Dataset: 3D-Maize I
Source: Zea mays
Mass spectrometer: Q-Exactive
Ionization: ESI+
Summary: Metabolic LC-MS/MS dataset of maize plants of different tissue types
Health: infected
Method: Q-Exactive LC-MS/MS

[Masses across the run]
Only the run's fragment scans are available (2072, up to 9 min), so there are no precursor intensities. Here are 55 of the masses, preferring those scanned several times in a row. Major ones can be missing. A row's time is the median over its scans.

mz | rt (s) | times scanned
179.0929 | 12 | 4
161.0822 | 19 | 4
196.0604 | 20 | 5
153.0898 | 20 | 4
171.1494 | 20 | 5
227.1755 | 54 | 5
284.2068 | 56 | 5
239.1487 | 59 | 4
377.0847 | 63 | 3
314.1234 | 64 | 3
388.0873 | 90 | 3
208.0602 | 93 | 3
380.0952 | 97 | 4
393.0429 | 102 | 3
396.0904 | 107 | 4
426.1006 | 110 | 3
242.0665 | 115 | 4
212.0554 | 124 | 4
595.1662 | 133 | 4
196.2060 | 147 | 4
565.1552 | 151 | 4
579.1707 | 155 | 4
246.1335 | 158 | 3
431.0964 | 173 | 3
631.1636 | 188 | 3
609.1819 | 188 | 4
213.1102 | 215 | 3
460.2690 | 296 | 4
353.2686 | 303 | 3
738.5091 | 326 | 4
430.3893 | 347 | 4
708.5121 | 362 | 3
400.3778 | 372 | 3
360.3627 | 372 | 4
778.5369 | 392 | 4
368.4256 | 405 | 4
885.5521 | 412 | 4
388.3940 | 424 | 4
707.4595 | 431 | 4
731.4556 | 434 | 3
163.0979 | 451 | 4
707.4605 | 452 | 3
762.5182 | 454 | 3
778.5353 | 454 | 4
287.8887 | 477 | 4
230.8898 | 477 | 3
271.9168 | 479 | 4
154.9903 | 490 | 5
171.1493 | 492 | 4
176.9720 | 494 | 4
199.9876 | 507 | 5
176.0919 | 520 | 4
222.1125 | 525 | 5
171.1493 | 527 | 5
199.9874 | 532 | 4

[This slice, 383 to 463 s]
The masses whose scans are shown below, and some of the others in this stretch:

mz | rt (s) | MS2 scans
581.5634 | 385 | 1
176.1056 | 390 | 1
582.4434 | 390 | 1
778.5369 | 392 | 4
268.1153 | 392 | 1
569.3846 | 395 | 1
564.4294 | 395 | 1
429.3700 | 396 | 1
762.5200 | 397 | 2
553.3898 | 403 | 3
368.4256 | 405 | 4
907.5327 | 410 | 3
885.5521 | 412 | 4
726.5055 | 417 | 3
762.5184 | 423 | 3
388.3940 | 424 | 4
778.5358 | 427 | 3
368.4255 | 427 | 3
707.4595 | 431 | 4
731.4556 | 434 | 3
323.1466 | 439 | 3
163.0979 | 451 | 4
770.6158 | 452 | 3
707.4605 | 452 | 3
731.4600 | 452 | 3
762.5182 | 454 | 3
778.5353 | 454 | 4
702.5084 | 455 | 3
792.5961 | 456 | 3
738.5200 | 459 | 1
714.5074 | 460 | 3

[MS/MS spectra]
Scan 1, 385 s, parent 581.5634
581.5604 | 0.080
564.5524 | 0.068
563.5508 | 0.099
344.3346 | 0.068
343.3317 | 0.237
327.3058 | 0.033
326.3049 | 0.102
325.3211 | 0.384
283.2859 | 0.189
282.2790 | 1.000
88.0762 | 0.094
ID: [M+H]+ of C36H72N2O3; a weak lead is CCCCCCCCCCCCCCCC(=O)NCCN(CCO)C(=O)CCCCCCCCCCCCCCC or something close to it. Likely class: Fatty Acyls.
Fragment ions: 88.0762 C4H10NO+ | 282.2790 C18H36NO+ | 325.3211 C20H41N2O+ | 326.3049 C20H40NO2+ | 343.3317 C20H43N2O2+ | 563.5508 C36H71N2O2+ (loss of H2O) | 581.5604 C36H73N2O3+ precursor

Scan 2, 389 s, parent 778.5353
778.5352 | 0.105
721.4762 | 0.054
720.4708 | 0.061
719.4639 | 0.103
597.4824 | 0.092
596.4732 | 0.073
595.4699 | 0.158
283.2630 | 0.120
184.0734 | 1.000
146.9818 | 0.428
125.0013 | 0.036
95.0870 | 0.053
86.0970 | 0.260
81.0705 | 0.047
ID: Ion formula C42H78NNaO8P+; adduct and structure open. Likely class: Glycerophospholipids. A better scan would help confirm this.
Fragment ions: 81.0705 C6H9+ | 86.0970 C5H12N+ | 146.9818 C2H5NaO4P+ | 283.2630 C18H35O2+ | 719.4639 C39H69NaO8P+ (loss of C3H9N) | 721.4762 C39H71NaO8P+ (loss of C3H7N) | 778.5352 C42H78NNaO8P+ precursor

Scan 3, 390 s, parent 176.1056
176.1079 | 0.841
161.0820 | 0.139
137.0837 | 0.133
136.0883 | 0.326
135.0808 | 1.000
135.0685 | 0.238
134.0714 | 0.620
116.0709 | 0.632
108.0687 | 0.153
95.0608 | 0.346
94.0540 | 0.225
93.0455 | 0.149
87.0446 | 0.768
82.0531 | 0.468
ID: Best ion formula, uncertain: C11H14NO+.

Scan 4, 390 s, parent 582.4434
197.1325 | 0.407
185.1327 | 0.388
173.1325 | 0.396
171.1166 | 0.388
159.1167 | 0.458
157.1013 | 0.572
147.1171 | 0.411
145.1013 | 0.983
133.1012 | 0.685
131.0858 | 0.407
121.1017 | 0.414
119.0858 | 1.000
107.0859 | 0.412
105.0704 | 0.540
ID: Fragments with one fitting formula: 173.1325 C13H17+, 171.1166 C13H15+, 159.1167 C12H15+, 157.1013 C12H13+, 147.1171 C11H15+, 145.1013 C11H13+, 133.1012 C10H13+, 131.0858 C10H11+, 121.1017 C9H13+, 119.0858 C9H11+, 107.0859 C8H11+, 105.0704 C8H9+. Formula candidates: C37H61NO2P+, score 0.10.

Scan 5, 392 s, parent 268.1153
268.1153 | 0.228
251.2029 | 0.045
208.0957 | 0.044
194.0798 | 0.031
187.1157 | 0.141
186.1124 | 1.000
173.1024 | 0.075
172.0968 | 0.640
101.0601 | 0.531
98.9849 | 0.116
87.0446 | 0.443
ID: C11H19NNaO5+; most likely C11H19NO5 as [M+Na]+. No structure assigned. Likely class: Carboxylic acids and derivatives. Another ion of the same compound would help confirm this.
Fragment ions: 87.0446 C4H7O2+ (loss of C7H12NNaO3) | 101.0601 C5H9O2+ (loss of C6H10NNaO3) | 172.0968 C8H14NO3+ (loss of C3H5NaO2) | 186.1124 C9H16NO3+ (loss of C2H3NaO2) | 268.1153 C11H19NNaO5+ precursor

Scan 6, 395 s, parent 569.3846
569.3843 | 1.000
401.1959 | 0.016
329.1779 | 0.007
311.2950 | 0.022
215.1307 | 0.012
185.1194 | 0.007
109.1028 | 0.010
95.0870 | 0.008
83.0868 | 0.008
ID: C30H58NaO6S+; most likely C30H58O6S as [M+Na]+. No structure assigned. Another ion of the same compound would help confirm this.
Fragment ions: 311.2950 C20H39O2+ | 329.1779 C17H29O4S+ | 401.1959 C18H34NaO6S+ (loss of C12H24) | 569.3843 C30H58NaO6S+ precursor

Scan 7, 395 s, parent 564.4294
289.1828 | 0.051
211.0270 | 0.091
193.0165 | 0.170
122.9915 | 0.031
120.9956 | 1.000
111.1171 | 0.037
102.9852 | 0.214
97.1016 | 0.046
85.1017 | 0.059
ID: Appears at about the same time as scan 6, and the two masses fit one molecule, C30H58O6S, as [M+Na]+ there and [M+NH4]+ here. So this ion is probably C30H62NO6S+.
Chance of each structure for C30H58O6S [M+NH4]+: Propanoic acid, 3,3'-sulfonylbis-, didodecyl ester, CCCCCCCCCCCCOC(=O)CCS(=O)(=O)CCC(=O)OCCCCCCCCCCCC, p=0.46 | something else, p=0.54
Fragment ions: 85.1017 C6H13+ | 97.1016 C7H13+ | 102.9852 C3H3O2S+ | 120.9956 C3H5O3S+ | 193.0165 C6H9O5S+ | 211.0270 C6H11O6S+

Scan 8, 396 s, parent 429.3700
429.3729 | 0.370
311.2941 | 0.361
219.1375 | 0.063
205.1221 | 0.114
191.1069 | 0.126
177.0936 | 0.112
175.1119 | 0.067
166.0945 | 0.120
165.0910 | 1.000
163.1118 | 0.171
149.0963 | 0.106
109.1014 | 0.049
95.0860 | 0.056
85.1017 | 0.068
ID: Fragments with one fitting formula: 163.1118 C11H15O+, 149.0963 C10H13O+, 95.0860 C7H11+, 85.1017 C6H13+. Formula candidates: C24H49N2O4+, score 0.26.

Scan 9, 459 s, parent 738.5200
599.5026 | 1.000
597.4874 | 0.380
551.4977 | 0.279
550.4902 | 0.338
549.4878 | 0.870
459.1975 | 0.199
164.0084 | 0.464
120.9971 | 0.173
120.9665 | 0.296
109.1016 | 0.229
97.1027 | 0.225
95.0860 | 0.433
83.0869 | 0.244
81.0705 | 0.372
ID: Fragments with one fitting formula: 109.1016 C8H13+, 95.0860 C7H11+, 81.0705 C6H9+.

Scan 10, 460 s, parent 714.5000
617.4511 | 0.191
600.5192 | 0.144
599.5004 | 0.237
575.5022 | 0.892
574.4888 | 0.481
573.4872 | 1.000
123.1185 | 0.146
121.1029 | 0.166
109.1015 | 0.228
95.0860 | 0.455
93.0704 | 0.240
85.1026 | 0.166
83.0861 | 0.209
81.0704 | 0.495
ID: Fragments with one fitting formula: 109.1015 C8H13+, 95.0860 C7H11+, 93.0704 C7H9+, 83.0861 C6H11+, 81.0704 C6H9+.

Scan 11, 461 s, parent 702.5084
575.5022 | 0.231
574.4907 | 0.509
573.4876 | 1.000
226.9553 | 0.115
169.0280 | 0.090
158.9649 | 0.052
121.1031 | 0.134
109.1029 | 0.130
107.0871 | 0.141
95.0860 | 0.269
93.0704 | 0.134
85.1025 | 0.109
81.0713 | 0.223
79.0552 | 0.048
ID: Best ion formula, uncertain: C38H73NO8P+.
Chance of each structure for C38H69O8P [M+NH4]+: CCC=CCC=CCC=CCCCCCCCC(=O)OC(COC(=O)CCCCCCCCCCCCCCC)COP(=O)(O)OC, p=0.13 | something else, p=0.87
Fragment ions: 79.0552 C6H7+ | 93.0704 C7H9+ | 95.0860 C7H11+ | 573.4876 C37H65O4+ | 575.5022 C37H67O4+ (loss of CH6NO4P)

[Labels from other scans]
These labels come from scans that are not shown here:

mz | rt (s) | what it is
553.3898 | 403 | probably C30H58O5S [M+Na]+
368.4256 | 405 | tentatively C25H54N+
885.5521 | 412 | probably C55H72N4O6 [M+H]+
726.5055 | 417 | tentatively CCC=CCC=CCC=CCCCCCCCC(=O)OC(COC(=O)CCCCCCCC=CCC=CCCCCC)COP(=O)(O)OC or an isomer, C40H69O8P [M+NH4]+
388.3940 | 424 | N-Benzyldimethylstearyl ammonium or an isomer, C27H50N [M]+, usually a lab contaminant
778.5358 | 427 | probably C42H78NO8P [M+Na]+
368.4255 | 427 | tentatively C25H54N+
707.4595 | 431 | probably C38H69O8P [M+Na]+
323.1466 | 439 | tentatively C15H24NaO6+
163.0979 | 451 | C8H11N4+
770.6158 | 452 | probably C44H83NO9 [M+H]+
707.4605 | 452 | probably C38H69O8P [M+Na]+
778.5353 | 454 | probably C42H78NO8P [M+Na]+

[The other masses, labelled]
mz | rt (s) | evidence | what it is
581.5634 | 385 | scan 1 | tentatively CCCCCCCCCCCCCCCC(=O)NCCN(CCO)C(=O)CCCCCCCCCCCCCCC or an isomer, C36H72N2O3 [M+H]+, usually a lab contaminant
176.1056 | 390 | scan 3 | tentatively C11H14NO+
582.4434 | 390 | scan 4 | unknown
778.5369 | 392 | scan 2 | probably C42H78NNaO8P+
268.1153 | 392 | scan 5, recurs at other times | probably C11H19NO5 [M+Na]+ (perhaps background, or a peak's tail)
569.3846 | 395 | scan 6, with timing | probably [M+Na]+ of the molecule that gives 564.4294 (C30H58O6S)
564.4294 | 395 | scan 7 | probably C30H58O6S [M+NH4]+
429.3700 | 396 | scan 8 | unknown
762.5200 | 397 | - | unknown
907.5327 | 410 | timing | probably [M+Na]+ of the molecule that gives 885.5521 (C55H72N4O6)
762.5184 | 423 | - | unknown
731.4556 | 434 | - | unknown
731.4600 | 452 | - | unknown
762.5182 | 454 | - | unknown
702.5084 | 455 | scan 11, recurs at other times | tentatively C38H73NO8P+ (perhaps background, or a peak's tail)
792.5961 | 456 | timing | probably [M+Na]+ of the molecule that gives 770.6158 (C44H83NO9)
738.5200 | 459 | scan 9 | unknown
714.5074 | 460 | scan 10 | unknown

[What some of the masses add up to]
- At 395 s, 2 masses probably come from one molecule, C30H58O6S: 564.4294 [M+NH4]+ and 569.3846 [M+Na]+.
- At 412 s, 2 masses probably come from one molecule, C55H72N4O6: 885.5521 [M+H]+ and 907.5327 [M+Na]+.
- At 452 s, 2 masses probably come from one molecule, C44H83NO9: 770.6158 [M+H]+ and 792.5961 [M+Na]+.